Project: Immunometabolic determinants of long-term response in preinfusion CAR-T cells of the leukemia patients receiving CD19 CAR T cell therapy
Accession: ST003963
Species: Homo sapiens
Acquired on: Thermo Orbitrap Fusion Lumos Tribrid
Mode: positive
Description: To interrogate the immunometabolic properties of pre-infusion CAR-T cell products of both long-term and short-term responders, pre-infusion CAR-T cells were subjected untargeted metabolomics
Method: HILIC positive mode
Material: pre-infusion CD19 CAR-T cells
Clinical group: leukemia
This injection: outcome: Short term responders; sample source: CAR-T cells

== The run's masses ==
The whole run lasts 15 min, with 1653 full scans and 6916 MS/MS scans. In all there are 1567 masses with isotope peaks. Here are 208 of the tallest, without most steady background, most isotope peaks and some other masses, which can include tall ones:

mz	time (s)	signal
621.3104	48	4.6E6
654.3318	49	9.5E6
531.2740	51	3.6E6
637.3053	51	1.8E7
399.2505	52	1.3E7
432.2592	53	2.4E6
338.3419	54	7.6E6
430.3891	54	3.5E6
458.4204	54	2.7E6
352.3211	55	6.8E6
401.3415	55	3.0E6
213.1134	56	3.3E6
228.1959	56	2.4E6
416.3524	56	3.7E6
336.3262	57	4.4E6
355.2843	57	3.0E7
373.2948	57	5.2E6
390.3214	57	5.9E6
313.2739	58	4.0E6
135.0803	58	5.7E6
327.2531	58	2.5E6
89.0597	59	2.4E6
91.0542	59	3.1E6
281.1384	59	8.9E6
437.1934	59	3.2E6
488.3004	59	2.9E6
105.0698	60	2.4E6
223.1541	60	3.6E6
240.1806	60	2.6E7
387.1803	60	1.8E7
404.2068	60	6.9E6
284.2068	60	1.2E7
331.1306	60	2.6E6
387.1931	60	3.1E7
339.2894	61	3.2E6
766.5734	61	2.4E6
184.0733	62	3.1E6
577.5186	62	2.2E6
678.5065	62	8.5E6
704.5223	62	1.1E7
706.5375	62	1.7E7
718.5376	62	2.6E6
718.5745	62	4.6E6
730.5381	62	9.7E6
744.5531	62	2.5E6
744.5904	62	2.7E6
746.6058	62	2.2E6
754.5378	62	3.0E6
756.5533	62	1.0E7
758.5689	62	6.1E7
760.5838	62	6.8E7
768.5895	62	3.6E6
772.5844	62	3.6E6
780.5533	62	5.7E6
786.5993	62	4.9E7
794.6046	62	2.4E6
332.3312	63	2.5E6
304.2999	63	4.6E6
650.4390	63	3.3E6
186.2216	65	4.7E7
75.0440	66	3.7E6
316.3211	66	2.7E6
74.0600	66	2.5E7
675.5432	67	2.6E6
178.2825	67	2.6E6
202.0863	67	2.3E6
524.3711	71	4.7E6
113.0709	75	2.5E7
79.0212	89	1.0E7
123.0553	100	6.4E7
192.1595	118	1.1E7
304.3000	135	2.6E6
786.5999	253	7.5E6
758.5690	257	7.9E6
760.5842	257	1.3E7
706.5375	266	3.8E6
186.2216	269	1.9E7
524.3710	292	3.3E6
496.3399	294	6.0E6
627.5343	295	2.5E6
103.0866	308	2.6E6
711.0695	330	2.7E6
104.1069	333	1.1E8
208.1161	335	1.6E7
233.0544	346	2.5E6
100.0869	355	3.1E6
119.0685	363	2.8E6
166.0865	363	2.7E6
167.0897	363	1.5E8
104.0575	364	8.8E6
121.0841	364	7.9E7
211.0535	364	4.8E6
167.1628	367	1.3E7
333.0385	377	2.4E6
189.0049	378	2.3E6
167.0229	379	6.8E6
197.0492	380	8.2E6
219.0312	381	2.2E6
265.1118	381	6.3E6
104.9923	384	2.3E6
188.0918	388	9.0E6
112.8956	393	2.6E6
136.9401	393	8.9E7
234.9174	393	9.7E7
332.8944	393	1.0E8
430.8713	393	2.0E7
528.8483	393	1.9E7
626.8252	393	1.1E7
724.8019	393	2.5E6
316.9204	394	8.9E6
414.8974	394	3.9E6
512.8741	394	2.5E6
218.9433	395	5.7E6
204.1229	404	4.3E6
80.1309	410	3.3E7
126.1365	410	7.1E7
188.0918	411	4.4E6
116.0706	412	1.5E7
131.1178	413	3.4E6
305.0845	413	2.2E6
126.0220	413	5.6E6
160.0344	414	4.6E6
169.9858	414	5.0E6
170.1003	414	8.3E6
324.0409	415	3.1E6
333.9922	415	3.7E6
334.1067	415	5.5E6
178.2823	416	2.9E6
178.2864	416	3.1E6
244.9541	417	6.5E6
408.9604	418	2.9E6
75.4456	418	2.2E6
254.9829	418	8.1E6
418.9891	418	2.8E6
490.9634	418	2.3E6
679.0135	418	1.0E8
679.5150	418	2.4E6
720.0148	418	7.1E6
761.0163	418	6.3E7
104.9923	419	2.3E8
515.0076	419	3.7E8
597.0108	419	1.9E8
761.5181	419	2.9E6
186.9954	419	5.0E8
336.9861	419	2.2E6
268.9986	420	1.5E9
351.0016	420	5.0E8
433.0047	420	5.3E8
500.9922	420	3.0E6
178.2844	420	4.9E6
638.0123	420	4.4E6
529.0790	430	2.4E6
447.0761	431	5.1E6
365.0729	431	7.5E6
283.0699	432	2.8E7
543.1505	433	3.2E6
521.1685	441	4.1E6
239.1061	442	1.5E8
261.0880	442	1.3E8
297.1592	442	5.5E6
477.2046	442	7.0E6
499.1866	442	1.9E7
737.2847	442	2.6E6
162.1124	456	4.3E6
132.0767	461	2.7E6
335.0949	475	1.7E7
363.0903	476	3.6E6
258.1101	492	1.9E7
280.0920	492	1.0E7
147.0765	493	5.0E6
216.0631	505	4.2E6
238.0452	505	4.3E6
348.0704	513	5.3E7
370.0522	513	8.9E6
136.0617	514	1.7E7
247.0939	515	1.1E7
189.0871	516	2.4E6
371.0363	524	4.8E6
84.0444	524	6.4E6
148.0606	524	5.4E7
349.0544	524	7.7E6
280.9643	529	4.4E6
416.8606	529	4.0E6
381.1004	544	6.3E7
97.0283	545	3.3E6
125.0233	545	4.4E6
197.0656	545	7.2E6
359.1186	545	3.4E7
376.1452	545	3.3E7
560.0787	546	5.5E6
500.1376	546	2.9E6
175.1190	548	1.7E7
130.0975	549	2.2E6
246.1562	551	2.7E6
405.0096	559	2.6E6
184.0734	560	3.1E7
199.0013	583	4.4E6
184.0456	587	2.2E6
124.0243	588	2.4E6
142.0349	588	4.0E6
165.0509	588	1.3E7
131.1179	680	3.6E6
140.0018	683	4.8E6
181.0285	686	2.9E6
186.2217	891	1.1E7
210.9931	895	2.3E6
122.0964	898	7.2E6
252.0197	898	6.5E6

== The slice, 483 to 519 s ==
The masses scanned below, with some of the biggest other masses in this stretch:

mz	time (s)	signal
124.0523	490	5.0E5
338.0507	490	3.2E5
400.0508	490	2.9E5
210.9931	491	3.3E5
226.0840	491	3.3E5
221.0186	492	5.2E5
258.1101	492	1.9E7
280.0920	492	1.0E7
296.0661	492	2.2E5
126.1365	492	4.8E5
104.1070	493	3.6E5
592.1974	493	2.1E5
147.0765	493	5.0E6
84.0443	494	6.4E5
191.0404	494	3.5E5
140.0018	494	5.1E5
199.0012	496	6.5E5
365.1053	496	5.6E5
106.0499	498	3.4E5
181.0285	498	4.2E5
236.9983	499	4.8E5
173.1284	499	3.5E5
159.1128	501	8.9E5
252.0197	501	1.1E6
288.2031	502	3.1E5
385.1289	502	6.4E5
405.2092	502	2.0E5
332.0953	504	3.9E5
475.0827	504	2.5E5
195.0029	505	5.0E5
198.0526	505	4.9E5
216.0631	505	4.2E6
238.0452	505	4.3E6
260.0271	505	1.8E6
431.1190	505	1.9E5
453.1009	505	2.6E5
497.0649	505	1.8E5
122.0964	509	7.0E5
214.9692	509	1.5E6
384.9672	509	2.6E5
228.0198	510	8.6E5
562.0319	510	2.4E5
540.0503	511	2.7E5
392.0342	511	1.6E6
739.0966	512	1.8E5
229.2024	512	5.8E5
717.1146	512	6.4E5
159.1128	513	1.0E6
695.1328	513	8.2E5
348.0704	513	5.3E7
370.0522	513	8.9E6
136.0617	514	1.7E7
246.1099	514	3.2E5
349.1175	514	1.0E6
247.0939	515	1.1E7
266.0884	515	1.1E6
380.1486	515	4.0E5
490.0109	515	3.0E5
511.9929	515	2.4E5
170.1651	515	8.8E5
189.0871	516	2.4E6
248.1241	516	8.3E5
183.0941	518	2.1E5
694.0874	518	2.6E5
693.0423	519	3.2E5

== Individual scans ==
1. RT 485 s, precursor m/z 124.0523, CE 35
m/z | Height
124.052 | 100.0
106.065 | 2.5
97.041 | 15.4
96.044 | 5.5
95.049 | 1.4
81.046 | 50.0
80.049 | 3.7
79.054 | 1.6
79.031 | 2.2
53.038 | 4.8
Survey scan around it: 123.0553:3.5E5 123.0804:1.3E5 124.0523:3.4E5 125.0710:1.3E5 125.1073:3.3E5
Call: Losses from the precursor: HCN to 97.041, HNCO to 81.046. Low-mass fragments fit 96.044 C5H6NO+, 80.049 C5H6N+, 53.038 C4H5+.

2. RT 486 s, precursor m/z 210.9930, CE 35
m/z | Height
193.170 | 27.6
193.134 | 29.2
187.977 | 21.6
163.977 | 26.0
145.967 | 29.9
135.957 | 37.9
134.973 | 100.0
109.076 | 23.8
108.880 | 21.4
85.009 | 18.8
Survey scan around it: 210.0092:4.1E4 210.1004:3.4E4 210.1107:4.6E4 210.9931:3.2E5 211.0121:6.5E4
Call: Reads as inorganic or metal-containing ion. Confidence 0.65.

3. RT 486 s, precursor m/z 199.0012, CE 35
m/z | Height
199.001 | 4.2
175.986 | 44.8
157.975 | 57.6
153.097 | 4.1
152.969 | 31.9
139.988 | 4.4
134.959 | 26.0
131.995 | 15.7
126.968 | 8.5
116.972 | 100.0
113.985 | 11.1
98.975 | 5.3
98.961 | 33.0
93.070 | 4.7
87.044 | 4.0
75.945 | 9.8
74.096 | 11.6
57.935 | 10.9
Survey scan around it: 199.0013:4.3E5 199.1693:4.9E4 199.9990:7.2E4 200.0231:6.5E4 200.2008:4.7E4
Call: Reads as inorganic or metal-containing ion. Confidence 0.80.

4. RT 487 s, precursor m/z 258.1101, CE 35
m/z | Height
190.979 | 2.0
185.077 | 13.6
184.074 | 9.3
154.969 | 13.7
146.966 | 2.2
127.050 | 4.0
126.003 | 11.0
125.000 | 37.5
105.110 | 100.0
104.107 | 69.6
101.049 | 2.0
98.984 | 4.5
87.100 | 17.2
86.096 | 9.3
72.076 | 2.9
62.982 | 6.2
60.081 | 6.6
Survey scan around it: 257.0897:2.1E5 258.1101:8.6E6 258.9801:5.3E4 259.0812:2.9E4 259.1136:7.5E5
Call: The ion is C8H21NO6P+. Much of the strong signal is not assigned to this ion.

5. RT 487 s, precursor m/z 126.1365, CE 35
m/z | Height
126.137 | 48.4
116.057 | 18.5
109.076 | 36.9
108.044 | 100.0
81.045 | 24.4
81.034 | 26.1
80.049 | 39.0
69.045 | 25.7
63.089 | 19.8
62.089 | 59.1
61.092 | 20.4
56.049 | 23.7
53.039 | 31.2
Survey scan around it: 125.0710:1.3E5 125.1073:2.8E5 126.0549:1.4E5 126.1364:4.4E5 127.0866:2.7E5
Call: Unassigned.

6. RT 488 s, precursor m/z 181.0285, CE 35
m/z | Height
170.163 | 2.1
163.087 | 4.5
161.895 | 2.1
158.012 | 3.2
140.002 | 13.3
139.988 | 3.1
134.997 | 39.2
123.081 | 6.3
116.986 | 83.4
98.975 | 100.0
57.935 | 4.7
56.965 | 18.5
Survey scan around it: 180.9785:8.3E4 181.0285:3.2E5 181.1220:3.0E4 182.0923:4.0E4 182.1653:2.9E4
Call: Reads as inorganic or metal-containing ion. Confidence 0.80.

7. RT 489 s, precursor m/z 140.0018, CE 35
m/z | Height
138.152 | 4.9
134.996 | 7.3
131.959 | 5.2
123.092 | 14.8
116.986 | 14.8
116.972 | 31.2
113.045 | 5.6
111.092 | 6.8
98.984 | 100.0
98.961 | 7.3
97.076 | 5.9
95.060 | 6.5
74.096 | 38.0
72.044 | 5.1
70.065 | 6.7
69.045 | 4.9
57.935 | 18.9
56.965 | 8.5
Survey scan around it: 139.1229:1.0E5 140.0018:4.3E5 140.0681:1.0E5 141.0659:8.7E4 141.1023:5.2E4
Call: Reads as inorganic or metal-containing ion. Confidence 0.80.

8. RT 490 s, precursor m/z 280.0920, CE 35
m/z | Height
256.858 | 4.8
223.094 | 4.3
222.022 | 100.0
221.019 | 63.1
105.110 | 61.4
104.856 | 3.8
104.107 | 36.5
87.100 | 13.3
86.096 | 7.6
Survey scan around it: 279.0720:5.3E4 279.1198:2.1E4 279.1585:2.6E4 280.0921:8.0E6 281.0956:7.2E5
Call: Appears at about the same time as scan 4, and together they fit one molecule, C8H20NO6P, as [M+H]+ there and [M+Na]+ here. That would make the ion C8H20NNaO6P+.

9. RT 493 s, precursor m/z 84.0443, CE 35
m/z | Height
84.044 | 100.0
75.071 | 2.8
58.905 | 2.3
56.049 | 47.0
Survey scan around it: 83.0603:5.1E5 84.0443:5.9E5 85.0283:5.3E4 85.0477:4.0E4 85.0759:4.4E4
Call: The ion is C4H6NO+. Possibly formed in the source. Confidence 0.98.
Annotated peaks:
84.044 = C4H6NO+ (precursor)
56.049 = C3H6N+ (CO lost)

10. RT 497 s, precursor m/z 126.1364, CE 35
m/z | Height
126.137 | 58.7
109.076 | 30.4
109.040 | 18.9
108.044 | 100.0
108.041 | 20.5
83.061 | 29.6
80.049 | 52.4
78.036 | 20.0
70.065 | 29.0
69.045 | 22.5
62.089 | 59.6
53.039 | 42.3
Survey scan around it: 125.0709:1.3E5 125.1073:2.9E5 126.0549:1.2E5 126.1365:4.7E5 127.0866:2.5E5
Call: No annotation.

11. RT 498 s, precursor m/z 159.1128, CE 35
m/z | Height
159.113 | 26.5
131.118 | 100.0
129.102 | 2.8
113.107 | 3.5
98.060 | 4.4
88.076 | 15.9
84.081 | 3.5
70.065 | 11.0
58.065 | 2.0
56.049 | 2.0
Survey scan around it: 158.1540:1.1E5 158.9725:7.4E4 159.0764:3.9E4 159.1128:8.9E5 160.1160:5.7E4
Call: Likely 4-(2-hydroxyethyl)piperazine-1-carbaldehyde, O=CN1CCN(CCO)CC1 (C7H14N2O2, [M+H]+). Confidence 0.74. Class: Diazinanes.
Candidates for C7H14N2O2 [M+H]+, with the chance of each:
4-(2-hydroxyethyl)piperazine-1-carbaldehyde, O=CN1CCN(CCO)CC1: 74%
1-(2-hydroxyethyl)-3-methylpiperazin-2-one, CC1NCCN(CCO)C1=O: 3%
not listed: 23%
Annotated peaks:
159.113 = C7H15N2O2+ (precursor)
131.118 = C6H15N2O+ (CO lost)
98.060 = C5H8NO+ (C2H7NO lost)
88.076 = C4H10NO+ (C3H5NO lost)
70.065 = C4H8N+ (C3H7NO2 lost)

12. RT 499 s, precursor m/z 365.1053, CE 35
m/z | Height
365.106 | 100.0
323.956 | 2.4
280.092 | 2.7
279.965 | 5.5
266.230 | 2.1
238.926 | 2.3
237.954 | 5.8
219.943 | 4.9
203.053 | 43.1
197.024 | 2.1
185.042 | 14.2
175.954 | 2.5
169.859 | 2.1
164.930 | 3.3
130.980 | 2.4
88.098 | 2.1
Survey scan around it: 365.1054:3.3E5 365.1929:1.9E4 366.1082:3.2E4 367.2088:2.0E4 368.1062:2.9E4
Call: Ion C12H22NaO11+, likely [M+Na]+ of C12H22O11; structure open. Confidence 0.82.
Annotated peaks:
365.106 = C12H22NaO11+ (precursor)
203.053 = C6H12NaO6+
185.042 = C6H10NaO5+

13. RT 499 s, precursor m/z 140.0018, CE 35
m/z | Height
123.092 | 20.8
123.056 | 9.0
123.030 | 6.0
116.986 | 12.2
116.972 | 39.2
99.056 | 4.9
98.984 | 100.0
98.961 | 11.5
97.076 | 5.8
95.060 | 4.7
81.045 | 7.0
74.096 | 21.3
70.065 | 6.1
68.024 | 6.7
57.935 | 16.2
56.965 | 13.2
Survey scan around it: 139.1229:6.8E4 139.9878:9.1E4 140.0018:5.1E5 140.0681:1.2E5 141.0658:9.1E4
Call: Reads as inorganic or metal-containing ion. Confidence 0.80.

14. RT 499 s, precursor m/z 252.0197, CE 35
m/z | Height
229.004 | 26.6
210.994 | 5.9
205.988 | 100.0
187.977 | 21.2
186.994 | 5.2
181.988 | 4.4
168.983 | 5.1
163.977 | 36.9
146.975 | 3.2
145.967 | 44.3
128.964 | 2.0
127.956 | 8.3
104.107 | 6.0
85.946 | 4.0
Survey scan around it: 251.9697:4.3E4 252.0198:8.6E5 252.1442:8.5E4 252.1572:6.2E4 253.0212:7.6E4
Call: Reads as inorganic or metal-containing ion. Confidence 0.80.

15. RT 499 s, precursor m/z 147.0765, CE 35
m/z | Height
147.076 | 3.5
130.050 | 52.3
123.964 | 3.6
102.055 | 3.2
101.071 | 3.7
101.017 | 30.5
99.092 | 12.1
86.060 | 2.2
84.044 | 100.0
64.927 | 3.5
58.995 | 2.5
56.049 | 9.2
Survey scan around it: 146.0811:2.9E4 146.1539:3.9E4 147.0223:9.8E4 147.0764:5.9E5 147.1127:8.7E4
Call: Likely Glutamine, NC(=O)CCC(N)C(=O)O (C5H10N2O3, [M+H]+). Confidence 0.89. Class: Carboxylic acids and derivatives.
Candidates for C5H10N2O3 [M+H]+, with the chance of each:
Glutamine, NC(=O)CCC(N)C(=O)O: 89%
not listed: 11%
Annotated peaks:
147.076 = C5H11N2O3+ (precursor)
130.050 = C5H8NO3+ (NH3 lost)
84.044 = C4H6NO+ (CH5NO2 lost)
56.049 = C3H6N+ (C2H5NO3 lost)

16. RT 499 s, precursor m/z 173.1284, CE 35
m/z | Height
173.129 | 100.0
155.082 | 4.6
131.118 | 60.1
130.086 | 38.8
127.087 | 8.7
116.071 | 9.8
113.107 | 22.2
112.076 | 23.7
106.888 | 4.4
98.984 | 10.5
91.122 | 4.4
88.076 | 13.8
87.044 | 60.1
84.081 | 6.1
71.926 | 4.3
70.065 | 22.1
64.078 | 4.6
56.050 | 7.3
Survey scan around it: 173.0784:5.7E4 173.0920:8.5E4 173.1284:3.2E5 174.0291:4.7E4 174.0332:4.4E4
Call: Tentatively 1-[4-(2-hydroxyethyl)piperazin-1-yl]ethanone, CC(=O)N1CCN(CCO)CC1 or a related isomer (C8H16N2O2, [M+H]+). Confidence 0.51.
Candidates for C8H16N2O2 [M+H]+, with the chance of each:
1-[4-(2-hydroxyethyl)piperazin-1-yl]ethanone, CC(=O)N1CCN(CCO)CC1: 40%
2-piperazin-1-ylethyl acetate, CC(=O)OCCN1CCNCC1: 11%
not listed: 49%
Annotated peaks:
173.129 = C8H17N2O2+ (precursor)
131.118 = C6H15N2O+ (C2H2O lost)
130.086 = C6H12NO2+ (C2H5N lost)
127.087 = C6H11N2O+ (C2H6O lost)
116.071 = C5H10NO2+ (C3H7N lost)
113.107 = C6H13N2+ (C2H4O2 lost)
112.076 = C6H10NO+ (C2H7NO lost)
88.076 = C4H10NO+ (C4H7NO lost)
87.044 = C4H7O2+ (C4H10N2 lost)
84.081 = C5H10N+ (C3H7NO2 lost)
70.065 = C4H8N+
56.050 = C3H6N+

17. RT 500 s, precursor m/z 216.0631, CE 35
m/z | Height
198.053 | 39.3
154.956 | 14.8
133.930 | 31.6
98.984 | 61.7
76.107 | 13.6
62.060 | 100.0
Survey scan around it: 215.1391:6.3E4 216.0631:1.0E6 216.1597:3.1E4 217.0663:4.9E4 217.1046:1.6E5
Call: Likely glycerol-3-phosphoethanolamine, NCCOP(=O)(O)OCC(O)CO (C5H14NO6P, [M+H]+). Confidence 0.83. Class: Glycerophospholipids.
Candidates for C5H14NO6P [M+H]+, with the chance of each:
glycerol-3-phosphoethanolamine, NCCOP(=O)(O)OCC(O)CO: 83%
not listed: 17%
Annotated peaks:
198.053 = C5H13NO5P+ (H2O lost)
98.984 = H4O4P+
62.060 = C2H8NO+

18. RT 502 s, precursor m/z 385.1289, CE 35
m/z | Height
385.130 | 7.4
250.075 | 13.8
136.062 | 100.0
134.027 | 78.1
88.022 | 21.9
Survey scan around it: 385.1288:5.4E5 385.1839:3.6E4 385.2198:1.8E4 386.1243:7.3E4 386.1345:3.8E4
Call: [M+H]+ of S-adenosylhomocysteine (C14H20N6O5S); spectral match. Nc1ncnc2c1ncn2C1OC(CSCCC(N)C(=O)O)C(O)C1O. Class: Nucleosides, nucleotides, and analogues > 5-deoxyribonucleosides.
Annotated peaks:
385.130 = C14H21N6O5S+ (precursor)
136.062 = C5H6N5+ protonated adenine
134.027 = C4H8NO2S+ (piece *SCCC(N)C(=O)O)
88.022 = C3H6NS+

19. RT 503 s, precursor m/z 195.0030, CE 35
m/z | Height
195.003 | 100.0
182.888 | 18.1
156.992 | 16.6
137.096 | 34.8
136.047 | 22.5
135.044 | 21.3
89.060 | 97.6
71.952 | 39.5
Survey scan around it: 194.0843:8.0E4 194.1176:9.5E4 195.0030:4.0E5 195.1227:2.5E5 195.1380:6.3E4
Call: The ion is C3H9NaO6P+. Possibly formed in the source. Much of the strong signal is not assigned to this ion.

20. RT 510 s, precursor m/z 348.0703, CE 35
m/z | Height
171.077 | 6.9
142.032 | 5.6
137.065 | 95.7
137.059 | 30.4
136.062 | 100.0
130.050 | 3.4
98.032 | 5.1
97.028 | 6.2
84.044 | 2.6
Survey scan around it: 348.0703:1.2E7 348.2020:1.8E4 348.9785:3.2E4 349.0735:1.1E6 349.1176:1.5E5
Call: [M+H]+ of C10H14N5O7P; probably adenosine 5'-monophosphate, Nc1ncnc2c1ncn2C1OC(COP(=O)(O)O)C(O)C1O or a near isomer. Confidence 0.85. Class: Purine nucleotides.
Candidates for C10H14N5O7P [M+H]+, with the chance of each:
adenosine 5'-monophosphate, Nc1ncnc2c1ncn2C1OC(COP(=O)(O)O)C(O)C1O: 23%
2'-Adenylic acid, Nc1ncnc2c1ncn2C1OC(CO)C(O)C1OP(=O)(O)O: 8%
3'-AMP, Nc1ncnc2c1ncn2C1OC(CO)C(OP(=O)(O)O)C1O: 4%
Alpha-adenosine monophosphate, Nc1ncnc2ncn(C3OC(COP(=O)(O)O)C(O)C3O)c12: 3%
7-(5-O-phosphono-ribofuranosyl)-7H-purin-2-amine, N=c1nc2ncn(C3OC(COP(=O)(O)O)C(O)C3O)c2c[nH]1: 3%
not listed: 59%
Annotated peaks:
171.077 = C7H11N2O3+
136.062 = C5H6N5+
97.028 = C5H5O2+

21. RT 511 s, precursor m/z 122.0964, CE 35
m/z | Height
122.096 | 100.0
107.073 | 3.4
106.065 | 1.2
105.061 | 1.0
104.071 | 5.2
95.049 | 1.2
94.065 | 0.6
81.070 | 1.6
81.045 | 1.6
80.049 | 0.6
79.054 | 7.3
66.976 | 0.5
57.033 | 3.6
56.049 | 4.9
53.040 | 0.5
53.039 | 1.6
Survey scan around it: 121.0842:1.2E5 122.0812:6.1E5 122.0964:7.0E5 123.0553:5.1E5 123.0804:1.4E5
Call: Ion C8H12N+, likely [M+H]+ of C8H11N; structure open. Confidence 0.85.
Candidates for C8H11N [M+H]+, with the chance of each:
2,4,6-Trimethylpyridine, Cc1cc(C)nc(C)c1: 22%
3,5-Xylidine, Cc1cc(C)cc(N)c1: 8%
2-ethyl-6-methylpyridine, CCc1cccc(C)n1: 4%
not listed: 66%
Annotated peaks:
122.096 = C8H12N+ (precursor)
107.073 = C7H9N+•
106.065 = C7H8N+ (CH4 lost)
94.065 = C6H8N+ (C2H4 lost)
81.070 = C6H9+ (C2H3N lost)
80.049 = C5H6N+ (C3H6 lost)
79.054 = C6H7+ (C2H5N lost)
56.049 = C3H6N+ (C5H6 lost)
53.039 = C4H5+ (C4H7N lost)

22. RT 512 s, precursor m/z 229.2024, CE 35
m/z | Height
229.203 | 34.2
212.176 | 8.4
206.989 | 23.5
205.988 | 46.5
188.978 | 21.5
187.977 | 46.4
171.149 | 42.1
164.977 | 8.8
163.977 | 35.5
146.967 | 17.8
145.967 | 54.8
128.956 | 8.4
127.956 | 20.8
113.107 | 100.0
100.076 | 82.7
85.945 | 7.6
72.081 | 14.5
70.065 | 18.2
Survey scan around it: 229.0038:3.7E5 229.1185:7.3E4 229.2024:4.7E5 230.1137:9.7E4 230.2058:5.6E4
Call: Low-mass fragments fit 171.149 C9H19N2O+, 113.107 C6H13N2+, 100.076 C5H10NO+, 72.081 C4H10N+, 70.065 C4H8N+. Commonly read as 70.065 (proline immonium), though other structures fit. The spectrum may be mixed.

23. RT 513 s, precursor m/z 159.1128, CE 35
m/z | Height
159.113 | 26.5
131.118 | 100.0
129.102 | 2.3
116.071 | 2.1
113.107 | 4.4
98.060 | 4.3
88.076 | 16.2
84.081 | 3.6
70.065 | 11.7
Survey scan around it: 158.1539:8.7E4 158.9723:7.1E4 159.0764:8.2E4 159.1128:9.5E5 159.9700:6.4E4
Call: Likely 4-(2-hydroxyethyl)piperazine-1-carbaldehyde, O=CN1CCN(CCO)CC1 (C7H14N2O2, [M+H]+). Confidence 0.74. Class: Diazinanes.
Candidates for C7H14N2O2 [M+H]+, with the chance of each:
4-(2-hydroxyethyl)piperazine-1-carbaldehyde, O=CN1CCN(CCO)CC1: 74%
1-(2-hydroxyethyl)-3-methylpiperazin-2-one, CC1NCCN(CCO)C1=O: 3%
not listed: 23%
Annotated peaks:
159.113 = C7H15N2O2+ (precursor)
131.118 = C6H15N2O+ (CO lost)
113.107 = C6H13N2+ (CH2O2 lost)
98.060 = C5H8NO+ (C2H7NO lost)
88.076 = C4H10NO+ (C3H5NO lost)
70.065 = C4H8N+ (C3H7NO2 lost)

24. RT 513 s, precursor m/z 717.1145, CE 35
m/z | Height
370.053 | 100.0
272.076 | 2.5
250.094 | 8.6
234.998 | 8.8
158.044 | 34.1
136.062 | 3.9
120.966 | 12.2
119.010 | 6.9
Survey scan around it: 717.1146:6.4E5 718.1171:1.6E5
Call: Elutes with scan 20, and together they fit one molecule, C10H14N5O7P, as [M+H]+ there and [2M+Na]+ here. That would make the ion C20H28N10NaO14P2+.
Annotated peaks:
158.044 = C5H5N5Na+
119.010 = C5H4NaO2+

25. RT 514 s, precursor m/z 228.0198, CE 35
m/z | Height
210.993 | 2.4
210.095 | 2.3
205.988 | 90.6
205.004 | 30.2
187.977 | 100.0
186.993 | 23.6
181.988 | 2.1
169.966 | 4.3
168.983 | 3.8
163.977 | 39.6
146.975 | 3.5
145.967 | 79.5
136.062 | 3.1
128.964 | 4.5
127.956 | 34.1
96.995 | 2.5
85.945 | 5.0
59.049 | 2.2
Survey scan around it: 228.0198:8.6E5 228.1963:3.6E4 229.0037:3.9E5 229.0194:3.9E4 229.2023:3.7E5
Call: Reads as inorganic or metal-containing ion. Confidence 0.80.

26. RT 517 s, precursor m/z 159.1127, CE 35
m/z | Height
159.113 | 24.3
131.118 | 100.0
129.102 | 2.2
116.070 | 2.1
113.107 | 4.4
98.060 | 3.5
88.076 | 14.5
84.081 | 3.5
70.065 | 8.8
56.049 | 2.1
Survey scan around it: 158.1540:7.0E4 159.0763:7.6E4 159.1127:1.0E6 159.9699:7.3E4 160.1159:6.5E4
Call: Likely 4-(2-hydroxyethyl)piperazine-1-carbaldehyde, O=CN1CCN(CCO)CC1 (C7H14N2O2, [M+H]+). Confidence 0.74. Class: Diazinanes.
Candidates for C7H14N2O2 [M+H]+, with the chance of each:
4-(2-hydroxyethyl)piperazine-1-carbaldehyde, O=CN1CCN(CCO)CC1: 74%
1-(2-hydroxyethyl)-3-methylpiperazin-2-one, CC1NCCN(CCO)C1=O: 3%
not listed: 23%
Annotated peaks:
159.113 = C7H15N2O2+ (precursor)
131.118 = C6H15N2O+ (CO lost)
113.107 = C6H13N2+ (CH2O2 lost)
88.076 = C4H10NO+ (C3H5NO lost)
70.065 = C4H8N+ (C3H7NO2 lost)

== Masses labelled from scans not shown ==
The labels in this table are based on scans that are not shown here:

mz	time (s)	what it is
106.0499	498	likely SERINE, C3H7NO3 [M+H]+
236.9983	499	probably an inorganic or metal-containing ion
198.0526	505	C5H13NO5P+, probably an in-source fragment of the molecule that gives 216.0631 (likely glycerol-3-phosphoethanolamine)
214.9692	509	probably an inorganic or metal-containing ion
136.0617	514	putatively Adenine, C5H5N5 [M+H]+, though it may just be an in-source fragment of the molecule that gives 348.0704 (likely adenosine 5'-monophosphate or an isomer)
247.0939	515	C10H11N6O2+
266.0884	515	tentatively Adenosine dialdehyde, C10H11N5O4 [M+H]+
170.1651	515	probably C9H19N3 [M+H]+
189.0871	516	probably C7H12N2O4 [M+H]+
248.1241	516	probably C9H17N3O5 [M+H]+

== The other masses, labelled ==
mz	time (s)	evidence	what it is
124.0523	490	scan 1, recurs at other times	no label (perhaps background, or a peak's tail)
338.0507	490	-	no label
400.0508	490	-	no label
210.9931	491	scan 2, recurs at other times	probably an inorganic or metal-containing ion (perhaps background, or a peak's tail)
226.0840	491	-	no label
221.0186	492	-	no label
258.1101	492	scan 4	probably C8H21NO6P+ (the spectrum may be mixed), which with 280.0920, 296.0661 and 104.1070 fits [M+H]+ of C8H20NO6P
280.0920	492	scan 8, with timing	probably [M+Na]+ of the molecule that gives 258.1101 (C8H20NO6P)
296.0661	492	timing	probably [M+K]+ of the molecule that gives 258.1101 (C8H20NO6P)
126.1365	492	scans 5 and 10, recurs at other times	no label (perhaps background, or a peak's tail)
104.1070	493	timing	probably an in-source fragment of the molecule that gives 258.1101 (C8H20NO6P)
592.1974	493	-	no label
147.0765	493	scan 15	likely Glutamine, C5H10N2O3 [M+H]+
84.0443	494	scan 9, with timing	C4H6NO+, probably an in-source fragment of the molecule that gives 147.0765 (likely Glutamine)
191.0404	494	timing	probably [M+2Na-H]+ of the molecule that gives 147.0765 (likely Glutamine)
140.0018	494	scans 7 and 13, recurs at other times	probably an inorganic or metal-containing ion (perhaps background, or a peak's tail)
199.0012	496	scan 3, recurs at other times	probably an inorganic or metal-containing ion (perhaps background, or a peak's tail)
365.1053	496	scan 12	probably C12H22O11 [M+Na]+
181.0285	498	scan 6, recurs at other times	probably an inorganic or metal-containing ion (perhaps background, or a peak's tail)
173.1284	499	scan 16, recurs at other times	tentatively 1-[4-(2-hydroxyethyl)piperazin-1-yl]ethanone or an isomer, C8H16N2O2 [M+H]+ (perhaps background, or a peak's tail)
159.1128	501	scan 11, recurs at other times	likely 4-(2-hydroxyethyl)piperazine-1-carbaldehyde, C7H14N2O2 [M+H]+, usually a lab contaminant (perhaps background, or a peak's tail)
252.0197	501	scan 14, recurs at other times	probably an inorganic or metal-containing ion (perhaps background, or a peak's tail)
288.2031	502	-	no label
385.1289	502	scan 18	putatively S-adenosylhomocysteine, C14H20N6O5S [M+H]+
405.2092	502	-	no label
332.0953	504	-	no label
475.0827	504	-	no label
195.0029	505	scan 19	probably C3H9NaO6P+ (the spectrum may be mixed)
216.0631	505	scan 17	likely glycerol-3-phosphoethanolamine, C5H14NO6P [M+H]+
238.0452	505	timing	probably [M+Na]+ of the molecule that gives 216.0631 (likely glycerol-3-phosphoethanolamine)
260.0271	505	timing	probably [M+2Na-H]+ of the molecule that gives 216.0631 (likely glycerol-3-phosphoethanolamine)
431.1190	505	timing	probably [2M+H]+ of the molecule that gives 216.0631 (likely glycerol-3-phosphoethanolamine)
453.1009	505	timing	probably [2M+Na]+ of the molecule that gives 216.0631 (likely glycerol-3-phosphoethanolamine)
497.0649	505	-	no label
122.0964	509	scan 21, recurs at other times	probably C8H11N [M+H]+ (perhaps background, or a peak's tail)
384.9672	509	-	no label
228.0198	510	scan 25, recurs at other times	probably an inorganic or metal-containing ion (perhaps background, or a peak's tail)
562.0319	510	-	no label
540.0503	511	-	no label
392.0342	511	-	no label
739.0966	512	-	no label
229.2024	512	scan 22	no label
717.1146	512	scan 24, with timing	probably [2M+Na]+ of the molecule that gives 348.0704 (likely adenosine 5'-monophosphate or an isomer)
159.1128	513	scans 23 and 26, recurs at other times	likely 4-(2-hydroxyethyl)piperazine-1-carbaldehyde, C7H14N2O2 [M+H]+, usually a lab contaminant (perhaps background, or a peak's tail)
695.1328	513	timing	probably [2M+H]+ of the molecule that gives 348.0704 (likely adenosine 5'-monophosphate or an isomer)
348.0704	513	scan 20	likely adenosine 5'-monophosphate or an isomer, C10H14N5O7P [M+H]+
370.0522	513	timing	probably [M+Na]+ of the molecule that gives 348.0704 (likely adenosine 5'-monophosphate or an isomer)
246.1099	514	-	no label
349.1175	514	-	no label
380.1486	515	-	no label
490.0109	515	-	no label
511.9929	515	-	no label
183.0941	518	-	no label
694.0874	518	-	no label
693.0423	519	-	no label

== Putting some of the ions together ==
- At 492 s, 4 masses probably come from one molecule, C8H20NO6P: 258.1101 [M+H]+, 280.0920 [M+Na]+, 296.0661 [M+K]+ and 104.1070 fragment.
- At 493 s, 3 masses probably come from one molecule, likely Glutamine (C5H10N2O3): 147.0765 [M+H]+, 191.0404 [M+2Na-H]+ and 84.0443 fragment.
- At 505 s, 6 masses probably come from one molecule, likely glycerol-3-phosphoethanolamine (C5H14NO6P): 216.0631 [M+H]+, 238.0452 [M+Na]+, 260.0271 [M+2Na-H]+, 431.1190 [2M+H]+, 453.1009 [2M+Na]+ and 198.0526 fragment.
- At 513 s, 4 masses probably come from one molecule, likely adenosine 5'-monophosphate or an isomer (C10H14N5O7P): 348.0704 [M+H]+, 370.0522 [M+Na]+, 695.1328 [2M+H]+ and 717.1146 [2M+Na]+.